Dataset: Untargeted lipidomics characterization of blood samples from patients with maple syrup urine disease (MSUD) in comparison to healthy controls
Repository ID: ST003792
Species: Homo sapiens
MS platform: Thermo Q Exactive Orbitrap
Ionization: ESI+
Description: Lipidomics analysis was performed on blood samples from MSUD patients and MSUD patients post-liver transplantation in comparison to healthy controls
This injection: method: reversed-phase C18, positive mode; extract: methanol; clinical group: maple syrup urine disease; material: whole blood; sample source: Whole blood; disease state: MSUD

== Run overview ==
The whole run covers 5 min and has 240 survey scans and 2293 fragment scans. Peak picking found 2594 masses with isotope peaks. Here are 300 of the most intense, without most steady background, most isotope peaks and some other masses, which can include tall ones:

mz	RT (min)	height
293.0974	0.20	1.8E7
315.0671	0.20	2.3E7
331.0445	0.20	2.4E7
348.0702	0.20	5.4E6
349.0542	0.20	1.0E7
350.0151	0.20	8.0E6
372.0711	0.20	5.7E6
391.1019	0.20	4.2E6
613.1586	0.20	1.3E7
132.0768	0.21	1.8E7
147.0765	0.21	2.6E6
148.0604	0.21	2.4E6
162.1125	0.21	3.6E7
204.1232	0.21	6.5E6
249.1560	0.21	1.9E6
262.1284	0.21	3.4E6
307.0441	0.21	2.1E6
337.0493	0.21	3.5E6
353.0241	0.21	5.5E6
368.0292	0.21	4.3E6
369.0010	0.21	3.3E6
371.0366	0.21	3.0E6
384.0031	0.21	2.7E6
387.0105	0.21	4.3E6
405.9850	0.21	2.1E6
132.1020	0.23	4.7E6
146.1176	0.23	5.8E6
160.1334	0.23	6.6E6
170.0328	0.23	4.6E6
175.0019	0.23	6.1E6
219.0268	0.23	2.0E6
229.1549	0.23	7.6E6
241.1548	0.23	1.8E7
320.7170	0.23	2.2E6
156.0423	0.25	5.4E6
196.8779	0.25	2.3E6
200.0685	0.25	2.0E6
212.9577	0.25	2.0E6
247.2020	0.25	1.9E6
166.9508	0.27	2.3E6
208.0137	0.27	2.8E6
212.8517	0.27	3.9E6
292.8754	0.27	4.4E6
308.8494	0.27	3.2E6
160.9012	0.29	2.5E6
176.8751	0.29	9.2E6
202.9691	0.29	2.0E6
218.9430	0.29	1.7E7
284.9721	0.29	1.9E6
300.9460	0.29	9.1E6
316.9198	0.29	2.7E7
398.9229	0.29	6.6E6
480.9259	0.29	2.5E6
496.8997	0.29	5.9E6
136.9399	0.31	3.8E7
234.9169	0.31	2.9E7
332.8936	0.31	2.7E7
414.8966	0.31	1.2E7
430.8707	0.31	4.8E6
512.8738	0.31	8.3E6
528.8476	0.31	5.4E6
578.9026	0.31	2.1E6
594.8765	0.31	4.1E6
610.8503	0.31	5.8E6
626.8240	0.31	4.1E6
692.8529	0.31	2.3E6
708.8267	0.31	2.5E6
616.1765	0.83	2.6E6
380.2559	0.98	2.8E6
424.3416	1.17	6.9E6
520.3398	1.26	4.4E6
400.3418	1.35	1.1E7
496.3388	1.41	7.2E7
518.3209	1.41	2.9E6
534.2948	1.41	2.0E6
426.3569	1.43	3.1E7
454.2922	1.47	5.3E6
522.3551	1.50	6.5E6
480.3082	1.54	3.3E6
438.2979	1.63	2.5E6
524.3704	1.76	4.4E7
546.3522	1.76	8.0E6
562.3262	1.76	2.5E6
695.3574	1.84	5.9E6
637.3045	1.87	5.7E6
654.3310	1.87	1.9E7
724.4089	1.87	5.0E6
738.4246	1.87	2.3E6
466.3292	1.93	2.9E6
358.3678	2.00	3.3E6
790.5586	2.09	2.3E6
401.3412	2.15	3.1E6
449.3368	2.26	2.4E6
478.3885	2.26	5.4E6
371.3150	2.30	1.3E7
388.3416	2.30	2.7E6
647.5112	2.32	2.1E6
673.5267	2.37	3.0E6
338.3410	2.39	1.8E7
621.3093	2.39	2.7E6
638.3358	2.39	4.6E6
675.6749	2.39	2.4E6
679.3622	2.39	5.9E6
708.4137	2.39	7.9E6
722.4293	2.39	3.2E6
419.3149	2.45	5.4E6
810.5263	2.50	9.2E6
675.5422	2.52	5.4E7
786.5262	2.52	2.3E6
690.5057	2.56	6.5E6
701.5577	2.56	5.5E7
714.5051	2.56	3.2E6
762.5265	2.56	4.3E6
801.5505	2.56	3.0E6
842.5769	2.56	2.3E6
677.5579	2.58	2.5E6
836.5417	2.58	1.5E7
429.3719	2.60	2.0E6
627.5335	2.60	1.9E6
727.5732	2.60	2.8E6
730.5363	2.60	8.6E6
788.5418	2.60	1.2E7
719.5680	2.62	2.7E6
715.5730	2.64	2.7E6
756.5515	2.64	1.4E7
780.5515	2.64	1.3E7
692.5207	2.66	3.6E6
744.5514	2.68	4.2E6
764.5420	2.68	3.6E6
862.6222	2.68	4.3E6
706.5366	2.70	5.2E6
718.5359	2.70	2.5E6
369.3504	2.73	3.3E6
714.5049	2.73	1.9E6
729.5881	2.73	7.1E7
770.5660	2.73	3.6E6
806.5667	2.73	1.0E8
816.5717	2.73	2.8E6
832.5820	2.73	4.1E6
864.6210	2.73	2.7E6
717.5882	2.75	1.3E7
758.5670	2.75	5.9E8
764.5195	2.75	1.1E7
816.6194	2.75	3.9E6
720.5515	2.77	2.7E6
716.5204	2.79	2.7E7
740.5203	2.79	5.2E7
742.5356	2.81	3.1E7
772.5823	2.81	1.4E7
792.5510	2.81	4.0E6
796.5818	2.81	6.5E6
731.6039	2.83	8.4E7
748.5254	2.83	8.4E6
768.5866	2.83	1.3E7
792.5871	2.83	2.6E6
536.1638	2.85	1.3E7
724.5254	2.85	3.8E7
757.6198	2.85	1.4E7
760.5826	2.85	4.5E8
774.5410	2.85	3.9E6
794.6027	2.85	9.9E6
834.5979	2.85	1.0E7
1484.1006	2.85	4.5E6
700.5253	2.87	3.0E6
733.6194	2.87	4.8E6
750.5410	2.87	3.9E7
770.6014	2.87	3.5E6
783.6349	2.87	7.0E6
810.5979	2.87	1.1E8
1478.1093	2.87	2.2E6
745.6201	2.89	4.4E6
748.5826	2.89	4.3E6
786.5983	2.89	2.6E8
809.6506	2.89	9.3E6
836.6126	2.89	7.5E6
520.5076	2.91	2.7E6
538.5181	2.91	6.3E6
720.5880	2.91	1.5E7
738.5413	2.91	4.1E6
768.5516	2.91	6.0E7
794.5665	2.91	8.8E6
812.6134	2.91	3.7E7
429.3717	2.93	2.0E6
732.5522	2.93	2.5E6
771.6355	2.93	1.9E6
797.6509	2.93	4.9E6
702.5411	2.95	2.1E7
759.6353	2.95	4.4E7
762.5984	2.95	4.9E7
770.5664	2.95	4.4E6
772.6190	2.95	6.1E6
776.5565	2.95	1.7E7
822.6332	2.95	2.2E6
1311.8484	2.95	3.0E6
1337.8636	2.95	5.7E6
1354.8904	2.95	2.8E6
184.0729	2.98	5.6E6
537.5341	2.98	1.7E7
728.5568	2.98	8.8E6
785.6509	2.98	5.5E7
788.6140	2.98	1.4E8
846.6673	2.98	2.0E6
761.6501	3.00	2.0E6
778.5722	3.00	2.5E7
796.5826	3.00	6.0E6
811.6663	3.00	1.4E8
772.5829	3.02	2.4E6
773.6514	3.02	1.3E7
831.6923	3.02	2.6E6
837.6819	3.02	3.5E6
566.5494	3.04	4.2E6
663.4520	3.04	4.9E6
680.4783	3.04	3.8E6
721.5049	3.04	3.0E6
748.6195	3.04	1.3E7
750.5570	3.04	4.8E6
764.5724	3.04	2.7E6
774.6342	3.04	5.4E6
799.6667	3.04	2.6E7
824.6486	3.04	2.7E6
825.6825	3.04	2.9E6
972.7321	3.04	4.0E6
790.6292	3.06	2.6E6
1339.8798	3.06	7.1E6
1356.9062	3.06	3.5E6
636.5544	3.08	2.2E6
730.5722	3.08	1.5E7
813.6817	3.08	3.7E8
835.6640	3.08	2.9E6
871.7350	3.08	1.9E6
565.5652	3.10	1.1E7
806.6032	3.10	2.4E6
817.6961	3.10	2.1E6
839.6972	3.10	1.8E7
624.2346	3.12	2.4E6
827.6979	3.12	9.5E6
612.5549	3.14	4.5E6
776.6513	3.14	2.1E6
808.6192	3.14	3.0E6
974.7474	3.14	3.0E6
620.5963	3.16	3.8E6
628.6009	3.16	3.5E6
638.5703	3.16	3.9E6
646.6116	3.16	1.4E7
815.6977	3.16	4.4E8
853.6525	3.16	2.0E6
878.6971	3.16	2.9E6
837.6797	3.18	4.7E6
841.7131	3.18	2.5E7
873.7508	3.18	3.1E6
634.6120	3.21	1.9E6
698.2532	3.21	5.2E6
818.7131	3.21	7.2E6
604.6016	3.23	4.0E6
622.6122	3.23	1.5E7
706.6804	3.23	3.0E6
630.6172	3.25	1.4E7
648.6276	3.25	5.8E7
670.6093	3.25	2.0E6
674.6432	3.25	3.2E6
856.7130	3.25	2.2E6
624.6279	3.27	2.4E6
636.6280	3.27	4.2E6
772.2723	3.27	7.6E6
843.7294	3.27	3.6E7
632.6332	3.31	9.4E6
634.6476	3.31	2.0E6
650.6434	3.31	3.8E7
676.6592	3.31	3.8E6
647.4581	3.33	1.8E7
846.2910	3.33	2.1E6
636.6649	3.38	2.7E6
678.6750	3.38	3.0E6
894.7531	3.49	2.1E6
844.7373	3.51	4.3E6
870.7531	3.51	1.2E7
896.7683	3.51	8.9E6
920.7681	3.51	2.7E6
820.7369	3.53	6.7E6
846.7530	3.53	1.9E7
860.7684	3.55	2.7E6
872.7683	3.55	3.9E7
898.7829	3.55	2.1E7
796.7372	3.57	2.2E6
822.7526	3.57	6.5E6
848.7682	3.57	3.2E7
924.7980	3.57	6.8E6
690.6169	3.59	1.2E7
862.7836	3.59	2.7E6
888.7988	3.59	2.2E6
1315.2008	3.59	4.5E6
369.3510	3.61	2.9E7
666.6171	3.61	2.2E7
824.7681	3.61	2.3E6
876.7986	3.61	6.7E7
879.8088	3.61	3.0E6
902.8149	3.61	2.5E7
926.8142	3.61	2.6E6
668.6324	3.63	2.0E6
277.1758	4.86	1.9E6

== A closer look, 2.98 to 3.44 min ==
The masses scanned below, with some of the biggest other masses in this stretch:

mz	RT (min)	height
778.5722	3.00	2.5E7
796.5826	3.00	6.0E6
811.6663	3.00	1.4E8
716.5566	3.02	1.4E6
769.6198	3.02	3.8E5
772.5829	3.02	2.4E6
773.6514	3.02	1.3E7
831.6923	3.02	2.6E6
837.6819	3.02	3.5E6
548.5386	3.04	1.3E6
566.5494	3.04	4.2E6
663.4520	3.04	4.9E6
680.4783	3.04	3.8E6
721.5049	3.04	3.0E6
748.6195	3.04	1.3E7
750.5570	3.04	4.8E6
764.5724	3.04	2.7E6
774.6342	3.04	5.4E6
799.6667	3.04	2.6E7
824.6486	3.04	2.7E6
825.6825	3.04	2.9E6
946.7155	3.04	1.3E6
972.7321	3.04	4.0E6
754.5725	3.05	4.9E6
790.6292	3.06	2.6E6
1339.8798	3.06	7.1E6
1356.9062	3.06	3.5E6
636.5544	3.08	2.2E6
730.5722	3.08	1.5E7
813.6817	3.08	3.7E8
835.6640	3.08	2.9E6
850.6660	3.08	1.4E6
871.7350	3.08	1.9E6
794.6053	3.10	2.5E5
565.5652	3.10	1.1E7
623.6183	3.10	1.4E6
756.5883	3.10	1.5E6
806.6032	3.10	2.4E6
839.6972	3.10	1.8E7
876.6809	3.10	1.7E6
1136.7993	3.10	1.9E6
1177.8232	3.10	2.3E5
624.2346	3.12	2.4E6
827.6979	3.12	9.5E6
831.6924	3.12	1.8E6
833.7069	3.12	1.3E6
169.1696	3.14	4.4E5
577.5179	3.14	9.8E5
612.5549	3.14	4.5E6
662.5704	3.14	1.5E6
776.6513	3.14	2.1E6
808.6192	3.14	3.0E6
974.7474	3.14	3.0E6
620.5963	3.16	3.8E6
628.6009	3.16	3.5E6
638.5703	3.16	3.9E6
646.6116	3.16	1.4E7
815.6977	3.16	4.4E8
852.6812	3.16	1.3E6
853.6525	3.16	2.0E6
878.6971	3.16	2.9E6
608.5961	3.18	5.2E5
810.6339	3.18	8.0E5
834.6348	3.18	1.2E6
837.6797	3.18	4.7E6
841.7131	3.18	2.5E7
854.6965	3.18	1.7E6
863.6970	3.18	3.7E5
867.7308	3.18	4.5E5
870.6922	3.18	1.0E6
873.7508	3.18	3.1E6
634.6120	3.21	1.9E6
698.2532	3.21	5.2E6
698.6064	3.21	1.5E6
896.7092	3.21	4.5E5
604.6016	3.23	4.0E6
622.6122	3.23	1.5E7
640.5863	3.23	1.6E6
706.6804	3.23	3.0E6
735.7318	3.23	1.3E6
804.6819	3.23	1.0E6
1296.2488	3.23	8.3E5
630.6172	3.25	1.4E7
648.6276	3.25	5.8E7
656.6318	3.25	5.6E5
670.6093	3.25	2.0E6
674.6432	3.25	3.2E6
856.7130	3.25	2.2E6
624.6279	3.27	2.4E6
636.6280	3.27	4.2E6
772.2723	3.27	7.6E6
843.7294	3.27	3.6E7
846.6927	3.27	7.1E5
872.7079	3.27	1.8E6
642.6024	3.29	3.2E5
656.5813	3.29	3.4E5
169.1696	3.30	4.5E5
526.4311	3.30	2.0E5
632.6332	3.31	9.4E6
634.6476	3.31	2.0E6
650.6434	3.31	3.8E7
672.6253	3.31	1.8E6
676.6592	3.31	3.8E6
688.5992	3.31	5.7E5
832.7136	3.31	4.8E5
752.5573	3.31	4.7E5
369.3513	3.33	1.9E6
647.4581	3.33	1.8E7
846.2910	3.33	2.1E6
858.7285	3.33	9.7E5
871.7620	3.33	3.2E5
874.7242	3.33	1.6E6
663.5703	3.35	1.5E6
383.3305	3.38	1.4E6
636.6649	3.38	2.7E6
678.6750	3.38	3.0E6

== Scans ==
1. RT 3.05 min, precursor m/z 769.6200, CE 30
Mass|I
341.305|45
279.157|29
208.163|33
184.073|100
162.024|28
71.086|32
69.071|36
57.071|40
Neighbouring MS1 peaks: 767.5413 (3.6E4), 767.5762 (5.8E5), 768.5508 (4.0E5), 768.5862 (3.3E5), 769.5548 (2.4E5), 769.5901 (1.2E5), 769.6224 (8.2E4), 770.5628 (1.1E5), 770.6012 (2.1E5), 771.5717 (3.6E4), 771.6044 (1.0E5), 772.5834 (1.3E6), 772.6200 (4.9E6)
A weak lead: SM 39:3;O2, C44H85N2O6P, [M+H]+. (p = 0.60) The spectrum may be mixed.
Peaks:
  57.071 = C4H9+
  69.071 = C5H9+
  71.086 = C5H11+
  184.073 = C5H15NO4P+
  341.305 = C21H41O3+

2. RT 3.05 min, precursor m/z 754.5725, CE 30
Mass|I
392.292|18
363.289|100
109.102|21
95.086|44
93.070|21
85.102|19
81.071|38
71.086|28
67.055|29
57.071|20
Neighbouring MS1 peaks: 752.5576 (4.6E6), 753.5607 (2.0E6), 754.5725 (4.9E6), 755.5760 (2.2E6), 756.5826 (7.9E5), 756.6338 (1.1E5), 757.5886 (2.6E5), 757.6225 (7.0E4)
Composition C43H81NO7P+; not identified further. (p = 0.99). Class: Glycerophospholipids.
Peaks:
  57.071 = C4H9+
  67.055 = C5H7+
  71.086 = C5H11+
  81.071 = C6H9+
  85.102 = C6H13+
  93.070 = C7H9+
  95.086 = C7H11+
  109.102 = C8H13+

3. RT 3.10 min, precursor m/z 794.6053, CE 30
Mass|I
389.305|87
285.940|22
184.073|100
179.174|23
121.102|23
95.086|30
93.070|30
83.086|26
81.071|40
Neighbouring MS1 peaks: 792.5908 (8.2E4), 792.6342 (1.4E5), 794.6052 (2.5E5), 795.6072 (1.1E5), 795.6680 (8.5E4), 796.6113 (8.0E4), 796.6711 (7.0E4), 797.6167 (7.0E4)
Tentative composition C46H85NO7P+. (p = 0.86). Class: Glycerophospholipids.
Peaks:
  81.071 = C6H9+
  83.086 = C6H11+
  93.070 = C7H9+
  95.086 = C7H11+
  121.102 = C9H13+
  389.305 = C25H41O3+

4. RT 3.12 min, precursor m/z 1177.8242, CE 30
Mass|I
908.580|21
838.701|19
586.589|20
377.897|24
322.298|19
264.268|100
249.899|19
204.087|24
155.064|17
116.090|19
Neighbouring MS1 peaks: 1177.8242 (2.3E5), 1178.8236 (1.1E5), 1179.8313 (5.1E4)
Tentative composition C62H117N2O18+. Another ion of the same compound would help confirm this.

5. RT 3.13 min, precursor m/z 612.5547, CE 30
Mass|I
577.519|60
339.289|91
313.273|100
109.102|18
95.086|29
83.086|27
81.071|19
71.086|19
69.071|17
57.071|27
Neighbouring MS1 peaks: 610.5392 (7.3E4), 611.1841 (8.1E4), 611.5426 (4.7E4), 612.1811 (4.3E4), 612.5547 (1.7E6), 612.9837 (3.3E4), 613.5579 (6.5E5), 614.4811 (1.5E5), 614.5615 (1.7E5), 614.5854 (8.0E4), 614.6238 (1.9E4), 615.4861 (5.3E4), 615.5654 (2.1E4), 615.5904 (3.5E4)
diacylglycerol; DG 16:0_18:1; C37H70O5; [M+NH4]+. Chain lengths come from the fragments; sn-positions and double-bond positions are open.
Peaks:
  57.071 = C4H9+
  69.071 = C5H9+
  71.086 = C5H11+
  81.071 = C6H9+
  83.086 = C6H11+
  95.086 = C7H11+
  109.102 = C8H13+
  313.273 = C19H37O3+
  339.289 = C21H39O3+
  577.519 = C37H69O4+

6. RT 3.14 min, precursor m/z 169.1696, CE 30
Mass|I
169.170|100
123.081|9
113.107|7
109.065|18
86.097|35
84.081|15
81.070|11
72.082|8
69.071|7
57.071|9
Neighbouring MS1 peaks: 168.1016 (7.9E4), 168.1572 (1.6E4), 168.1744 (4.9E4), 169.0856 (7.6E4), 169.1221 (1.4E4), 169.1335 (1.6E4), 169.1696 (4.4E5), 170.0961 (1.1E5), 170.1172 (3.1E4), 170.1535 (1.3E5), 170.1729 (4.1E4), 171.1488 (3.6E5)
Likely formula C10H20N2 ([M+H]+, ion C10H21N2+). (p = 0.73).
Peaks:
  57.071 = C4H9+
  69.071 = C5H9+
  72.082 = C4H10N+
  81.070 = C6H9+
  84.081 = C5H10N+
  86.097 = C5H12N+
  113.107 = C6H13N2+
  169.170 = C10H21N2+ precursor

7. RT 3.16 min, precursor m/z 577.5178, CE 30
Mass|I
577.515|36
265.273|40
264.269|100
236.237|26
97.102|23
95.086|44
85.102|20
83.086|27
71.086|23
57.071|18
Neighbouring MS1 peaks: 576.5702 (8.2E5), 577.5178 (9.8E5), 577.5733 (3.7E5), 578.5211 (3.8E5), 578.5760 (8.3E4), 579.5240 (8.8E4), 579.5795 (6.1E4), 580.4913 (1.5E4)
Elutes with scan 5, and together they fit one molecule, C37H70O5, as [M+NH4]+ there and [M+H-H2O]+ here. That would make the ion C37H69O4+.

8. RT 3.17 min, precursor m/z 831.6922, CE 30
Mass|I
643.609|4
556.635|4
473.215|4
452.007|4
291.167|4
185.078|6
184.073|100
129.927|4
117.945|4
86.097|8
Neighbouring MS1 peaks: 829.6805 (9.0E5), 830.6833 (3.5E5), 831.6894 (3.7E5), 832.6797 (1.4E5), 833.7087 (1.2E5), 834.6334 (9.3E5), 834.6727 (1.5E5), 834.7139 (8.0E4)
Likely formula C47H95N2O7P ([M+H]+, ion C47H96N2O7P+). (p = 0.74).
Peaks:
  86.097 = C5H12N+
  184.073 = C5H15NO4P+

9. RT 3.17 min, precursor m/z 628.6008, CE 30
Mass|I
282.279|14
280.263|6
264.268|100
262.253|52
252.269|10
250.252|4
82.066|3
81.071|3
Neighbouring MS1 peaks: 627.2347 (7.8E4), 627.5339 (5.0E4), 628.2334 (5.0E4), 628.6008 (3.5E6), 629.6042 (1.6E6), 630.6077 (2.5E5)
Fragments are those of a ceramide. Mass fits Cer 42:3;O2, C42H79NO3, as [M+H-H2O]+.
Peaks:
  252.269 = C17H34N+
  262.253 = C18H32N+
  264.268 = C18H34N+

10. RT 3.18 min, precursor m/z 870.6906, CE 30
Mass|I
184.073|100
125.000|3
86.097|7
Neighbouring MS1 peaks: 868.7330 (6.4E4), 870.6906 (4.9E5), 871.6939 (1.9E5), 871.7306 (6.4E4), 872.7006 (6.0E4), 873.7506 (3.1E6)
[M+H]+ of PC 42:2, C50H96NO8P (rule-based lipid annotation). Sum composition; the individual chains are not resolved.
Peaks:
  86.097 = C5H12N+
  184.073 = C5H15NO4P+

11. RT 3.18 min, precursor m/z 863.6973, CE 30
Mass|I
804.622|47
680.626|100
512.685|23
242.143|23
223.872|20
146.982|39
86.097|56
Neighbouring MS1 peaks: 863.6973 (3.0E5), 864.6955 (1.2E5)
Likely formula C49H97N2O6P ([M+Na]+, ion C49H97N2NaO6P+). (p = 0.93). Class: Sphingolipids.
Peaks:
  86.097 = C5H12N+
  146.982 = C2H5NaO4P+

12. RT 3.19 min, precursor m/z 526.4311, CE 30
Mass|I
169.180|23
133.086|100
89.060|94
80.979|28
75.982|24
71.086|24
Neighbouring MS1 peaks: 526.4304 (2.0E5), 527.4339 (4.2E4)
Tentative composition C27H60NO8+. (p = 0.59).
Peaks:
  71.086 = C5H11+
Structure candidates for C27H56O8 [M+NH4]+, most likely first:
  CCCCCCCCCCCCCOCCOCCOCCOCCOCCOCCOCCO, p=0.11
  CCCCCCCCOCCOCCOCCOCCOCCOCCOCCOCCCCC, p=0.03
  other, p=0.86

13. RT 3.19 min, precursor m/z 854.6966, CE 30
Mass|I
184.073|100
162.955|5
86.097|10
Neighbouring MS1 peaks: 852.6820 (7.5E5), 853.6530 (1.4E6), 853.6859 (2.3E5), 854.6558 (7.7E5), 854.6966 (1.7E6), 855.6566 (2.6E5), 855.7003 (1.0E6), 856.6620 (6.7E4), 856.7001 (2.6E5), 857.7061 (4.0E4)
Level 3: PC O-42:3 | C50H96NO7P | [M+H]+.
Peaks:
  86.097 = C5H12N+
  184.073 = C5H15NO4P+

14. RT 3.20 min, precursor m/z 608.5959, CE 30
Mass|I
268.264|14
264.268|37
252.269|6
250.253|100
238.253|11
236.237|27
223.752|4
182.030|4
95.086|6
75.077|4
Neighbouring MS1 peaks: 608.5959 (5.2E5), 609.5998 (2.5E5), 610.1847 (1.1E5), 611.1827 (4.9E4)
Likely formula C39H77NO3 ([M+H]+, ion C39H78NO3+). (p = 0.97). Class: Sphingolipids.
Peaks:
  95.086 = C7H11+
  238.253 = C16H32N+
  250.253 = C17H32N+
  252.269 = C17H34N+
  268.264 = C17H34NO+

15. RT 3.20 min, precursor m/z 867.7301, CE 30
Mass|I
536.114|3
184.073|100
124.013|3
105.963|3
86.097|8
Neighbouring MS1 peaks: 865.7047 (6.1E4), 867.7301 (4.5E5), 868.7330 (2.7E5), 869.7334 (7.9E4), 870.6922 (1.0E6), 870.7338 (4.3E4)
Fragments are those of a sphingomyelin. Mass fits SM 46:3;O2, C51H99N2O6P, as [M+H]+.
Peaks:
  86.097 = C5H12N+
  184.073 = C5H15NO4P+

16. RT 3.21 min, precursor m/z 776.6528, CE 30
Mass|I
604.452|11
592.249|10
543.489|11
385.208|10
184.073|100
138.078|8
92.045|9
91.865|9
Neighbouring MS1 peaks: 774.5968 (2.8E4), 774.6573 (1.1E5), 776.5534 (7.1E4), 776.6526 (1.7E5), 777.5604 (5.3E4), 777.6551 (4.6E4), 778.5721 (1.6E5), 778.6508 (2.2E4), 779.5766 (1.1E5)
Lipid: PC O-36:0 (C44H90NO7P, [M+H]+). Sum composition; the individual chains are not resolved.
Peaks:
  184.073 = C5H15NO4P+

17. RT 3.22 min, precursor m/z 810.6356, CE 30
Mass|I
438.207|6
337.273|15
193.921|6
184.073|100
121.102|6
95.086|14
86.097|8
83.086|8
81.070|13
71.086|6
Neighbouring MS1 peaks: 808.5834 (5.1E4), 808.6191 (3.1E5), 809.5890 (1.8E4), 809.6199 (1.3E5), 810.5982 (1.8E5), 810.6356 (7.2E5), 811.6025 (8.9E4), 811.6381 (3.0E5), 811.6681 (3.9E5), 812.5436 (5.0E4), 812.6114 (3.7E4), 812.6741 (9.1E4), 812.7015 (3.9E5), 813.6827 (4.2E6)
Tentative composition C47H89NO7P+. (p = 0.72).
Peaks:
  71.086 = C5H11+
  81.070 = C6H9+
  83.086 = C6H11+
  86.097 = C5H12N+
  95.086 = C7H11+
  121.102 = C9H13+
  184.073 = C5H15NO4P+

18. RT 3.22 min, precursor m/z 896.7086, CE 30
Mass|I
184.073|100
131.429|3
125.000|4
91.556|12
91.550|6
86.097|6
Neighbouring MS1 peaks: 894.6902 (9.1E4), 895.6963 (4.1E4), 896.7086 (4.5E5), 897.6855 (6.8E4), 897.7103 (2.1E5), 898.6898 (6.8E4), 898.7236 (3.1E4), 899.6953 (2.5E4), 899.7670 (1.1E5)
Probably PC 44:3, C52H98NO8P, as [M+H]+. (p = 0.87).
Peaks:
  86.097 = C5H12N+
  125.000 = C2H6O4P+
  184.073 = C5H15NO4P+

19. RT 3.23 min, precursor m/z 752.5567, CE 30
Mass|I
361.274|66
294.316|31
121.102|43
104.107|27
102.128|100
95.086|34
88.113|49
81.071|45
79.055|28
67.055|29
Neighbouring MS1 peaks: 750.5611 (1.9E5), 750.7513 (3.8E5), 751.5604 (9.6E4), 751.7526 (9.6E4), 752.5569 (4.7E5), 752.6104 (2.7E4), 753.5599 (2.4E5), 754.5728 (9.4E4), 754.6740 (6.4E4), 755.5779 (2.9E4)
Tentative composition C43H79NO7P+. (p = 0.53). Class: Glycerophospholipids.
Peaks:
  67.055 = C5H7+
  79.055 = C6H7+
  81.071 = C6H9+
  88.113 = C5H14N+
  95.086 = C7H11+
  102.128 = C6H16N+
  104.107 = C5H14NO+
  121.102 = C9H13+
  294.316 = C20H40N+
  361.274 = C23H37O3+

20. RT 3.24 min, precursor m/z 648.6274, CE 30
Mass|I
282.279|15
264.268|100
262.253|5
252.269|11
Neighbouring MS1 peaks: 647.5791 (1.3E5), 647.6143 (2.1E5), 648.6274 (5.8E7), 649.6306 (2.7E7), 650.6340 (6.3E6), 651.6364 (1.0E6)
ceramide; Cer 18:1;O2/24:1; C42H81NO3; [M+H]+. Double-bond positions are not determined.
Peaks:
  252.269 = C17H34N+
  262.253 = C18H32N+

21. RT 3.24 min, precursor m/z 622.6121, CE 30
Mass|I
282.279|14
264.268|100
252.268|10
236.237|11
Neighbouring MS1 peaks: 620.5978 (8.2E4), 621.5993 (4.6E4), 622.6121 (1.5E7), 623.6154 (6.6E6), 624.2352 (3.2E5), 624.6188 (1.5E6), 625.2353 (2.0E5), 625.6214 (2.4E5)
[M+H]+ of Cer 18:1;O2/22:0, C40H79NO3 (rule-based lipid annotation). Double-bond positions are not determined.
Peaks:
  236.237 = C16H30N+
  252.268 = C17H34N+

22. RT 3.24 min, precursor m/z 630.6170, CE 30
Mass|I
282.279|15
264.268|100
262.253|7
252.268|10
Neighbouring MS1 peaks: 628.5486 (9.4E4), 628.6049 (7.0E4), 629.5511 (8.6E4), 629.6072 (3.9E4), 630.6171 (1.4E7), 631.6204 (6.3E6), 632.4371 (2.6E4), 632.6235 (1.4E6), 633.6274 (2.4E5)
ceramide; Cer 18:1;O2/24:1; C42H81NO3; [M+H-H2O]+. Double-bond positions are not determined.
Peaks:
  262.253 = C18H32N+

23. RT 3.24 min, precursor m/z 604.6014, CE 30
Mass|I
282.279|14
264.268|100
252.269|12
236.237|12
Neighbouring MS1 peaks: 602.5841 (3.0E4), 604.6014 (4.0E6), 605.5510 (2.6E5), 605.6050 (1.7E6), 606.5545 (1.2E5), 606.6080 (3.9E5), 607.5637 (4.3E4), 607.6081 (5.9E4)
The fragments point to ceramide: Cer 18:1;O2/22:0, C40H79NO3, [M+H-H2O]+. Double-bond positions are not determined.
Peaks:
  236.237 = C16H30N+
  252.269 = C17H34N+

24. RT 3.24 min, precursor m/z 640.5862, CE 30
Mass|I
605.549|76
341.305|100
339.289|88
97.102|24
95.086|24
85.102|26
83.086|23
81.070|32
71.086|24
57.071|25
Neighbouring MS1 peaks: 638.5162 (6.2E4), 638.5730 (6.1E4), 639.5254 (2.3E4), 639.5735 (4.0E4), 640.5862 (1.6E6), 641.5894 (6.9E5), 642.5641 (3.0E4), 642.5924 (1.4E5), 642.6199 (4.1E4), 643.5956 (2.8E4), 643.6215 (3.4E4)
[M+NH4]+ of DG 18:0_18:1, C39H74O5 (rule-based lipid annotation). Chain lengths come from the fragments; sn-positions and double-bond positions are open.
Peaks:
  57.071 = C4H9+
  71.086 = C5H11+
  81.070 = C6H9+
  83.086 = C6H11+
  85.102 = C6H13+
  95.086 = C7H11+
  97.102 = C7H13+
  341.305 = C21H41O3+

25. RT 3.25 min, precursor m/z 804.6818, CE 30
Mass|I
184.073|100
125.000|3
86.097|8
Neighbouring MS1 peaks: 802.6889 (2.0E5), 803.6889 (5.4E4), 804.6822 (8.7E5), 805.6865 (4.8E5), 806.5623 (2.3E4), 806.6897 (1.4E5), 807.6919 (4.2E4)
Lipid: PC O-38:0 (C46H94NO7P, [M+H]+).
Peaks:
  86.097 = C5H12N+
  184.073 = C5H15NO4P+

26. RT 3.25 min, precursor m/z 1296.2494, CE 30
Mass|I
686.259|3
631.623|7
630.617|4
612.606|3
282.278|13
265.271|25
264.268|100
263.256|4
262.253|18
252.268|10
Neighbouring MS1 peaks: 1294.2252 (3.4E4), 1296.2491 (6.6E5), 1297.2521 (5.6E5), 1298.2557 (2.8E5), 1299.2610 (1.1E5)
Comes out with scan 20, and the two masses fit one molecule, C42H81NO3, as [M+H]+ there and [2M+H]+ here. Lipid Cer 42:2;O2 (C42H81NO3, [2M+H]+); chains and positions are not fixed. Another ion of the same compound would help confirm this. (p = 0.92).
Peaks:
  264.268 = C18H34N+

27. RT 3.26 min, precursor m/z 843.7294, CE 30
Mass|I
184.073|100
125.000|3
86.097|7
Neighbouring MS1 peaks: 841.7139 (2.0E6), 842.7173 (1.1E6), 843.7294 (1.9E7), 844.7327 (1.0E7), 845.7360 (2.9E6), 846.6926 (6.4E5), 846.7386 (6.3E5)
Level 3: SM 44:1;O2 | C49H99N2O6P | [M+H]+. Sum composition; the individual chains are not resolved.
Peaks:
  86.097 = C5H12N+

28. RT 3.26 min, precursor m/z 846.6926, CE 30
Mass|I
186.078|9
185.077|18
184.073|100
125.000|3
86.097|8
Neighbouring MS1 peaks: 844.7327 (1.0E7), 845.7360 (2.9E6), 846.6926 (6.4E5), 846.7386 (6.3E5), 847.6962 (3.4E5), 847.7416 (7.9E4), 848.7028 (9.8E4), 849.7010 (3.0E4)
Lipid: PC 40:0 (C48H96NO8P, [M+H]+). Sum composition; the individual chains are not resolved.
Peaks:
  86.097 = C5H12N+
  184.073 = C5H15NO4P+

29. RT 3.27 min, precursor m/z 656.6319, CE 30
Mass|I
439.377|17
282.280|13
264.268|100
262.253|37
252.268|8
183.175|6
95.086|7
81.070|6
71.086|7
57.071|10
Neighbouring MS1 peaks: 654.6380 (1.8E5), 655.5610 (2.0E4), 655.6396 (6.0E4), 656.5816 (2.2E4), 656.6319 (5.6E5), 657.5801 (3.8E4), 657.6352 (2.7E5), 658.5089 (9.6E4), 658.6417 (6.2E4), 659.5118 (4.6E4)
Cer 44:3;O2, C44H83NO3, [M+H-H2O]+; ceramide by its class-specific fragments.
Peaks:
  57.071 = C4H9+
  71.086 = C5H11+
  81.070 = C6H9+
  95.086 = C7H11+
  183.175 = C12H23O+
  282.280 = C18H36NO+

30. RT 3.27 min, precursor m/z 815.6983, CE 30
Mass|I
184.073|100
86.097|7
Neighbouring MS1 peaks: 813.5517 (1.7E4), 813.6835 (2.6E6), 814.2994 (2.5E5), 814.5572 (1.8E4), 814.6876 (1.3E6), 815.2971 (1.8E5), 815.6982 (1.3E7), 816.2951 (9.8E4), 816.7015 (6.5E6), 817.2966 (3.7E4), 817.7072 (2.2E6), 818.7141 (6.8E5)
Lipid: SM 42:1;O2 (C47H95N2O6P, [M+H]+). Sum composition; the individual chains are not resolved.
Peaks:
  86.097 = C5H12N+
  184.073 = C5H15NO4P+

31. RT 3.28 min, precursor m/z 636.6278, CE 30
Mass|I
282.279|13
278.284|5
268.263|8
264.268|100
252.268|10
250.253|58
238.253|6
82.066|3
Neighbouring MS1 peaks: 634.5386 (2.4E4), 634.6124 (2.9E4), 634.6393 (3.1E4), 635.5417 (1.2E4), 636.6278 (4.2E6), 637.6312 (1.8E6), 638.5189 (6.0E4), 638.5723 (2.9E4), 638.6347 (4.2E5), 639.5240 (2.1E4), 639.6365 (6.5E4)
ceramide; Cer 41:1;O2; C41H81NO3; [M+H]+.
Peaks:
  282.279 = C18H36NO+

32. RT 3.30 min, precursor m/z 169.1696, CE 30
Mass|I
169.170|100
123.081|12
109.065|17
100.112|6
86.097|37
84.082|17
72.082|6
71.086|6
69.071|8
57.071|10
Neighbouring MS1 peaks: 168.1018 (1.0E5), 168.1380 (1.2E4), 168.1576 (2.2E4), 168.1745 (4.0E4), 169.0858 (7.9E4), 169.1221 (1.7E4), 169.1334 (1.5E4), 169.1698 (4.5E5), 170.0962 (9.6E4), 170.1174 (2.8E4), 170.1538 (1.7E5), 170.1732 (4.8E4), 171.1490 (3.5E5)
Likely formula C10H20N2 ([M+H]+, ion C10H21N2+). (p = 0.73).
Peaks:
  57.071 = C4H9+
  69.071 = C5H9+
  71.086 = C5H11+
  72.082 = C4H10N+
  84.082 = C5H10N+
  86.097 = C5H12N+
  100.112 = C6H14N+
  169.170 = C10H21N2+ precursor

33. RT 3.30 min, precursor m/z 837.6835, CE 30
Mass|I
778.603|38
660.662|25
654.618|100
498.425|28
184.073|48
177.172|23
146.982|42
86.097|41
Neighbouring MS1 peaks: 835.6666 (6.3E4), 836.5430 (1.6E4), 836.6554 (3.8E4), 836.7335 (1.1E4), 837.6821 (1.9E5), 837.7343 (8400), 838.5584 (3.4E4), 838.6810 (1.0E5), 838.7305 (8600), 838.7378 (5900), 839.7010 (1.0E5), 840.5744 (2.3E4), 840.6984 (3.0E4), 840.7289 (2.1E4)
Comes out with scan 30, and the two masses fit one molecule, C47H95N2O6P, as [M+H]+ there and [M+Na]+ here. Probably SM 42:1;O2, C47H95N2O6P, as [M+Na]+. (p = 0.77).
Peaks:
  86.097 = C5H12N+
  654.618 = C42H81NNaO2+

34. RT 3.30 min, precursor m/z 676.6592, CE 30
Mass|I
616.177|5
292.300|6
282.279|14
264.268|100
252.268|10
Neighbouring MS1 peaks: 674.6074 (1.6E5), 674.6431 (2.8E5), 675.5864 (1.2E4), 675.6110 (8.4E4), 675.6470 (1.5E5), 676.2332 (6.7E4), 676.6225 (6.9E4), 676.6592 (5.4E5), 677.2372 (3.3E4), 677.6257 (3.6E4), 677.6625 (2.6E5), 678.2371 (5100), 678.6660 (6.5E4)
The fragments point to ceramide: Cer 18:1;O2/26:1, C44H85NO3, [M+H]+. Double-bond positions are not determined.
Peaks:
  282.279 = C18H36NO+

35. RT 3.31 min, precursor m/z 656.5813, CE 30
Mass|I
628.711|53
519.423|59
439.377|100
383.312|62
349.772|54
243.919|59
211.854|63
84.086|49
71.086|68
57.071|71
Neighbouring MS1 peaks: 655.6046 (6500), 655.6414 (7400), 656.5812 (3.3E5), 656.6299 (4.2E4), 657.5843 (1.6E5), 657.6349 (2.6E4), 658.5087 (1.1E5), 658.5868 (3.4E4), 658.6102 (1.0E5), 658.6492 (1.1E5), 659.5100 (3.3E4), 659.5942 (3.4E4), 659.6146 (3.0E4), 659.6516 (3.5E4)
Lipid: TG 36:0 (C39H74O6, [M+NH4]+). Sum composition; the individual chains are not resolved.
Peaks:
  57.071 = C4H9+
  71.086 = C5H11+

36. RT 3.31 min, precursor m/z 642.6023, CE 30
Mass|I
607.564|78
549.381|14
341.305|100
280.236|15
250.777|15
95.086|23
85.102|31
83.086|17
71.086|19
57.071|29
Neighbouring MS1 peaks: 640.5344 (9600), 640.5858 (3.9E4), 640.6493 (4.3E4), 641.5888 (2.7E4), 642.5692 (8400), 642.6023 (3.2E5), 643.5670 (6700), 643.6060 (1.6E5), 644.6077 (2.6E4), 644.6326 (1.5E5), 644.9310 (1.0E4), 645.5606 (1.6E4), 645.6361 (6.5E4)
[M+NH4]+ of DG 18:0_18:0, C39H76O5 (rule-based lipid annotation). The spectrum gives chain length, not branching or attachment site.
Peaks:
  57.071 = C4H9+
  71.086 = C5H11+
  83.086 = C6H11+
  85.102 = C6H13+
  95.086 = C7H11+
  341.305 = C21H41O3+

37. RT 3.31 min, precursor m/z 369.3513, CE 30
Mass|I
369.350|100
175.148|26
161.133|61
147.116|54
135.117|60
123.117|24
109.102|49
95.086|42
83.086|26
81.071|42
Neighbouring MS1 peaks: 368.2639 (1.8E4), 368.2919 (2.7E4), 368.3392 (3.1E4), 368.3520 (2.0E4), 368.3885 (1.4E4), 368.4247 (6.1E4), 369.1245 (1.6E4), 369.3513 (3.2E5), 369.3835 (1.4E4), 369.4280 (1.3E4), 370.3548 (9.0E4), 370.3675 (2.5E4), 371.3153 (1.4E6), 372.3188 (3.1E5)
Unknown.

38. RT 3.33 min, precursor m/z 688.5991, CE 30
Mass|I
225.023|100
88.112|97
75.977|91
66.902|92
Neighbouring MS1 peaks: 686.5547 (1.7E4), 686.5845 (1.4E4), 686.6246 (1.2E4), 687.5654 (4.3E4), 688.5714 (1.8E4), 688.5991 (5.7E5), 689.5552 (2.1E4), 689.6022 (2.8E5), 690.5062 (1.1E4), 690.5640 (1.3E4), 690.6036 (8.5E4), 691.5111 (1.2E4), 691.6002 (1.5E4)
Tentative composition C42H83KNO3+. Another ion of the same compound would help confirm this. Some main peaks are unassigned, so the spectrum may be mixed.

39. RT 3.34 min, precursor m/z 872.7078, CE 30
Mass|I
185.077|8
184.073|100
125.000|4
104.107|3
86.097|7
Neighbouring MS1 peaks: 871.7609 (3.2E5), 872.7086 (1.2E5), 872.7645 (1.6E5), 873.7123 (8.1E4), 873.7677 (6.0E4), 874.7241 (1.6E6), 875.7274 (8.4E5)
Probably PC 42:1, C50H98NO8P, as [M+H]+. (p = 0.86) The spectrum may be mixed.
Peaks:
  86.097 = C5H12N+
  184.073 = C5H15NO4P+

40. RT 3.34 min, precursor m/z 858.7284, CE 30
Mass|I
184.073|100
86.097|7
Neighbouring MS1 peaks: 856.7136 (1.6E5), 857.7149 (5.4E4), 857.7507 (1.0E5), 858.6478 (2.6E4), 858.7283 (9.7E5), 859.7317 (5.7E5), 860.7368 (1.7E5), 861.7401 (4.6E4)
[M+H]+ of PC O-42:1, C50H100NO7P (rule-based lipid annotation).
Peaks:
  86.097 = C5H12N+
  184.073 = C5H15NO4P+

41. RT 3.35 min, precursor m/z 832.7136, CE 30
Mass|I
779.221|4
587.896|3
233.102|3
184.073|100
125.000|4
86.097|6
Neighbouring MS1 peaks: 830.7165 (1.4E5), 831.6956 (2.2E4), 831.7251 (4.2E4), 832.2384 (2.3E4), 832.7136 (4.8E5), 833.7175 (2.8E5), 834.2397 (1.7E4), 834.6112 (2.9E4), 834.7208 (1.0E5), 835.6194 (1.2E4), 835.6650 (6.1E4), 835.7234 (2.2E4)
Lipid: PC O-40:0 (C48H98NO7P, [M+H]+). Only the total of carbons and double bonds is known.
Peaks:
  86.097 = C5H12N+
  184.073 = C5H15NO4P+

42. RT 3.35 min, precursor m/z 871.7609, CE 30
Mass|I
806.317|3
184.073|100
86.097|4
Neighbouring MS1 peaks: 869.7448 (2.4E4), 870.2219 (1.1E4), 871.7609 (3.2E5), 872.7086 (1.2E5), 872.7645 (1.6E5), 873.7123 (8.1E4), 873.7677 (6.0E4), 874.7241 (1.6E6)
Fragments are those of a sphingomyelin. Mass fits SM 46:1;O2, C51H103N2O6P, as [M+H]+.
Peaks:
  86.097 = C5H12N+
  184.073 = C5H15NO4P+

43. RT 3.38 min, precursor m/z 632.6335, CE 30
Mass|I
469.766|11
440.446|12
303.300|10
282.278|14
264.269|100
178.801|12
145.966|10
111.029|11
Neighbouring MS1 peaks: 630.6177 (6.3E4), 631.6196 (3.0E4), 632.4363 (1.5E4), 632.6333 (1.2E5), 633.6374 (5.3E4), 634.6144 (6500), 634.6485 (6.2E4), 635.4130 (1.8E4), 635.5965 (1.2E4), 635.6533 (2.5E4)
Cer 18:1;O2/24:0, C42H83NO3, [M+H-H2O]+; ceramide by its class-specific fragments.
Peaks:
  264.269 = C18H34N+
  440.446 = C28H58NO2+

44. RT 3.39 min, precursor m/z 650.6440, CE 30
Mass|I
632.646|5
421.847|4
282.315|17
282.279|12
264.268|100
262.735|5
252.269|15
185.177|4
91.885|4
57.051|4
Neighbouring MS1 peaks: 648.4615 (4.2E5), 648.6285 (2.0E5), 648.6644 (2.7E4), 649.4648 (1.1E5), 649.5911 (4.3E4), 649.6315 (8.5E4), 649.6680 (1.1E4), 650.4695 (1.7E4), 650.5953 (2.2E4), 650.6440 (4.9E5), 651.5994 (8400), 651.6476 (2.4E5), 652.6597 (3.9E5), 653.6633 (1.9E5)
Elutes with scan 43, and the two masses fit one molecule, C42H83NO3, as [M+H-H2O]+ there and [M+H]+ here. ceramide; Cer 18:1;O2/24:0; C42H83NO3; [M+H]+. Double-bond positions are not determined.
Peaks:
  252.269 = C17H34N+
  282.279 = C18H36NO+

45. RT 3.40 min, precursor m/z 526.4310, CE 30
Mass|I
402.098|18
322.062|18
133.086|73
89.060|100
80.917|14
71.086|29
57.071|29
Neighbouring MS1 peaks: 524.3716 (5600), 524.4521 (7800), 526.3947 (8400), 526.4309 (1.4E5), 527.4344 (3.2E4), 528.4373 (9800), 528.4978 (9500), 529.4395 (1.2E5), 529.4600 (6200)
Likely formula C27H56O8 ([M+NH4]+, ion C27H60NO8+). (p = 0.94). Class: Organooxygen compounds.
Peaks:
  57.071 = C4H9+
  71.086 = C5H11+
Structure candidates for C27H56O8 [M+NH4]+, most likely first:
  CCCCCCCCCCCCCOCCOCCOCCOCCOCCOCCOCCO, p=0.62
  CC(C)CCCCCCCCCCOCCOCCOCCOCCOCCOCCOCCO, p=0.04
  other, p=0.34

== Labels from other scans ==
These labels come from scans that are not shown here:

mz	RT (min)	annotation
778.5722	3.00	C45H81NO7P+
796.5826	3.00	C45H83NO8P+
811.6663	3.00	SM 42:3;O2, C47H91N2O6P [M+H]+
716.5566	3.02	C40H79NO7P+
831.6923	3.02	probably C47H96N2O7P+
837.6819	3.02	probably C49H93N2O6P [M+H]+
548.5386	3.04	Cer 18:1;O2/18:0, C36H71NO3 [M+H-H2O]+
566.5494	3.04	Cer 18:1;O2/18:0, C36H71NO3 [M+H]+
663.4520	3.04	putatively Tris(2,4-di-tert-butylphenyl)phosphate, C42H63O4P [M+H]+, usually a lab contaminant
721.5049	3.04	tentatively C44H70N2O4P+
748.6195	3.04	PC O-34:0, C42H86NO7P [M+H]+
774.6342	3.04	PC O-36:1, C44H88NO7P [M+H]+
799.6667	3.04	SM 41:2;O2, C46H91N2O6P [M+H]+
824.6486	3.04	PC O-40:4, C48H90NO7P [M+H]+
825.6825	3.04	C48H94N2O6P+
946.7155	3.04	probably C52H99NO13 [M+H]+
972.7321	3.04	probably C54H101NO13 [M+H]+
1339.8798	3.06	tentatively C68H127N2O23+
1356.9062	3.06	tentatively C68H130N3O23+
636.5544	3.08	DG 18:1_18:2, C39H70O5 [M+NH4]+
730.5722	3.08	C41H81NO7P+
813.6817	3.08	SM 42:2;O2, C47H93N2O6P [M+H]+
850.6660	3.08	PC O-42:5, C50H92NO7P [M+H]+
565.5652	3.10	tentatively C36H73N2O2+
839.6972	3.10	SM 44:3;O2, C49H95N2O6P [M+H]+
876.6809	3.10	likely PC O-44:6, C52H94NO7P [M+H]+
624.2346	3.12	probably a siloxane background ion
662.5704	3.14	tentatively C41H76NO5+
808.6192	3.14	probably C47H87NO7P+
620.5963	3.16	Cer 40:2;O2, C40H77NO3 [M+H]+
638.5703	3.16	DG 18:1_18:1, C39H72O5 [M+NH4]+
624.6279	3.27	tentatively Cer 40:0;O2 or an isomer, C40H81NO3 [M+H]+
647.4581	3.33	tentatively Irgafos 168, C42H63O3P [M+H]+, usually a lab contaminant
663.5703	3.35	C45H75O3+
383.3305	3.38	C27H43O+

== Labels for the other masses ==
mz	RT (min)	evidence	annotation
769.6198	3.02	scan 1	tentatively SM 39:3;O2, C44H85N2O6P [M+H]+ (the spectrum may be mixed)
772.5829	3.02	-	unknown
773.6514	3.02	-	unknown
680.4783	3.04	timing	probably [M+NH4]+ of the molecule that gives 663.4520 (putatively Tris(2,4-di-tert-butylphenyl)phosphate), usually a lab contaminant
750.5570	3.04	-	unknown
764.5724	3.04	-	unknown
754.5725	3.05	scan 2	C43H81NO7P+
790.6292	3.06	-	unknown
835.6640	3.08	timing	probably [M+Na]+ of the molecule that gives 813.6817 (SM 42:2;O2)
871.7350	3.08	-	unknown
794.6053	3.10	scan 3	tentatively C46H85NO7P+
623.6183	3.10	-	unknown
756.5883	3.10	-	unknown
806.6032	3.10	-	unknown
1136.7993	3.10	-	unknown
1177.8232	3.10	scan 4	tentatively C62H117N2O18+
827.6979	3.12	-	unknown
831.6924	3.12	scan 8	probably C47H95N2O7P [M+H]+
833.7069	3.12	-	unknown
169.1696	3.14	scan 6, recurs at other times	probably C10H20N2 [M+H]+ (perhaps background, or a peak's tail)
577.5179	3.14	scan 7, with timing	probably [M+H-H2O]+ of the molecule that gives 612.5549 (DG 16:0_18:1)
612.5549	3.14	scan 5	DG 16:0_18:1, C37H70O5 [M+NH4]+
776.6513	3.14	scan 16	PC O-36:0, C44H90NO7P [M+H]+
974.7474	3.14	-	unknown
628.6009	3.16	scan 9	Cer 42:3;O2, C42H79NO3 [M+H-H2O]+
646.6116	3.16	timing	probably [M+H]+ of the molecule that gives 628.6009 (Cer 42:3;O2)
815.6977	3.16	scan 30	SM 42:1;O2, C47H95N2O6P [M+H]+
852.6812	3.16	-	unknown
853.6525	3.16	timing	probably [M+K]+ of the molecule that gives 815.6977 (SM 42:1;O2)
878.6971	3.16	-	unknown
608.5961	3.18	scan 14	probably C39H77NO3 [M+H]+
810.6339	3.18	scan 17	tentatively C47H89NO7P+
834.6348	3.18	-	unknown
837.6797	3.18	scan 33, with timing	probably [M+Na]+ of the molecule that gives 815.6977 (SM 42:1;O2)
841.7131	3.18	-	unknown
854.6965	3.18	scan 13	PC O-42:3, C50H96NO7P [M+H]+
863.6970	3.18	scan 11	probably C49H97N2O6P [M+Na]+
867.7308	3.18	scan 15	SM 46:3;O2, C51H99N2O6P [M+H]+
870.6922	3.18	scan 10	PC 42:2, C50H96NO8P [M+H]+
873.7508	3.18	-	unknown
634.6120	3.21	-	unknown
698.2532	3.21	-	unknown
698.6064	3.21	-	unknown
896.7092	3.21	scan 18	likely PC 44:3, C52H98NO8P [M+H]+
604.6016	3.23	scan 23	Cer 18:1;O2/22:0, C40H79NO3 [M+H-H2O]+
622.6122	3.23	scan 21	Cer 18:1;O2/22:0, C40H79NO3 [M+H]+
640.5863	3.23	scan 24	DG 18:0_18:1, C39H74O5 [M+NH4]+
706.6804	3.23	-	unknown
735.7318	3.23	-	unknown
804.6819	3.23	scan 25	PC O-38:0, C46H94NO7P [M+H]+
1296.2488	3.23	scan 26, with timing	probably [2M+H]+ of the molecule that gives 648.6276 (Cer 18:1;O2/24:1)
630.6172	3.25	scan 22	Cer 18:1;O2/24:1, C42H81NO3 [M+H-H2O]+
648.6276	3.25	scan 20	Cer 18:1;O2/24:1, C42H81NO3 [M+H]+
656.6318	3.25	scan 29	Cer 44:3;O2, C44H83NO3 [M+H-H2O]+
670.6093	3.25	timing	probably [M+Na]+ of the molecule that gives 648.6276 (Cer 18:1;O2/24:1)
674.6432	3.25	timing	probably [M+H]+ of the molecule that gives 656.6318 (Cer 44:3;O2)
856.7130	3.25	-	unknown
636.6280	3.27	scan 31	Cer 41:1;O2, C41H81NO3 [M+H]+
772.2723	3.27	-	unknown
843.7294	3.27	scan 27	SM 44:1;O2, C49H99N2O6P [M+H]+
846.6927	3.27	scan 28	PC 40:0, C48H96NO8P [M+H]+
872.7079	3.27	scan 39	likely PC 42:1, C50H98NO8P [M+H]+ (the spectrum may be mixed)
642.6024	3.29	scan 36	DG 18:0_18:0, C39H76O5 [M+NH4]+
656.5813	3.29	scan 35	TG 36:0, C39H74O6 [M+NH4]+
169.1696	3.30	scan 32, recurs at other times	probably C10H20N2 [M+H]+ (perhaps background, or a peak's tail)
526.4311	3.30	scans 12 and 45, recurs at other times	probably C27H56O8 [M+NH4]+ (perhaps background, or a peak's tail)
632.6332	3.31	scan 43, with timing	probably [M+H-H2O]+ of the molecule that gives 650.6434 (Cer 18:1;O2/24:0)
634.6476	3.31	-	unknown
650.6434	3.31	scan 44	Cer 18:1;O2/24:0, C42H83NO3 [M+H]+
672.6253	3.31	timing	probably [M+Na]+ of the molecule that gives 650.6434 (Cer 18:1;O2/24:0)
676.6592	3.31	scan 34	Cer 18:1;O2/26:1, C44H85NO3 [M+H]+
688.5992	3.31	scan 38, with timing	probably [M+K]+ of the molecule that gives 650.6434 (Cer 18:1;O2/24:0)
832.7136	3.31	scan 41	PC O-40:0, C48H98NO7P [M+H]+
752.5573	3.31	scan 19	tentatively C43H79NO7P+
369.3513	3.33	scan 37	unknown
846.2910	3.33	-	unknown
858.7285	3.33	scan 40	PC O-42:1, C50H100NO7P [M+H]+
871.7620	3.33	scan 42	SM 46:1;O2, C51H103N2O6P [M+H]+
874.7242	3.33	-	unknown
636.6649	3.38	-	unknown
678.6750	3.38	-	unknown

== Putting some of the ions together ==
- At 3.04 min, 2 masses probably come from one molecule, putatively Tris(2,4-di-tert-butylphenyl)phosphate (C42H63O4P), usually a lab contaminant: 663.4520 [M+H]+ and 680.4783 [M+NH4]+.
- At 3.08 min, 2 masses probably come from one molecule, SM 42:2;O2 (C47H93N2O6P): 813.6817 [M+H]+ and 835.6640 [M+Na]+.
- At 3.14 min, 2 masses probably come from one molecule, DG 16:0_18:1 (C37H70O5): 612.5549 [M+NH4]+ and 577.5179 [M+H-H2O]+.
- At 3.16 min, 3 masses probably come from one molecule, SM 42:1;O2 (C47H95N2O6P): 815.6977 [M+H]+, 837.6797 [M+Na]+ and 853.6525 [M+K]+.
- At 3.16 min, 2 masses probably come from one molecule, Cer 42:3;O2 (C42H79NO3): 628.6009 [M+H-H2O]+ and 646.6116 [M+H]+.
- At 3.25 min, 3 masses probably come from one molecule, Cer 18:1;O2/24:1 (C42H81NO3): 648.6276 [M+H]+, 670.6093 [M+Na]+ and 1296.2488 [2M+H]+.
- At 3.25 min, 2 masses probably come from one molecule, Cer 44:3;O2 (C44H83NO3): 656.6318 [M+H-H2O]+ and 674.6432 [M+H]+.
- At 3.31 min, 4 masses probably come from one molecule, Cer 18:1;O2/24:0 (C42H83NO3): 650.6434 [M+H]+, 672.6253 [M+Na]+, 688.5992 [M+K]+ and 632.6332 [M+H-H2O]+.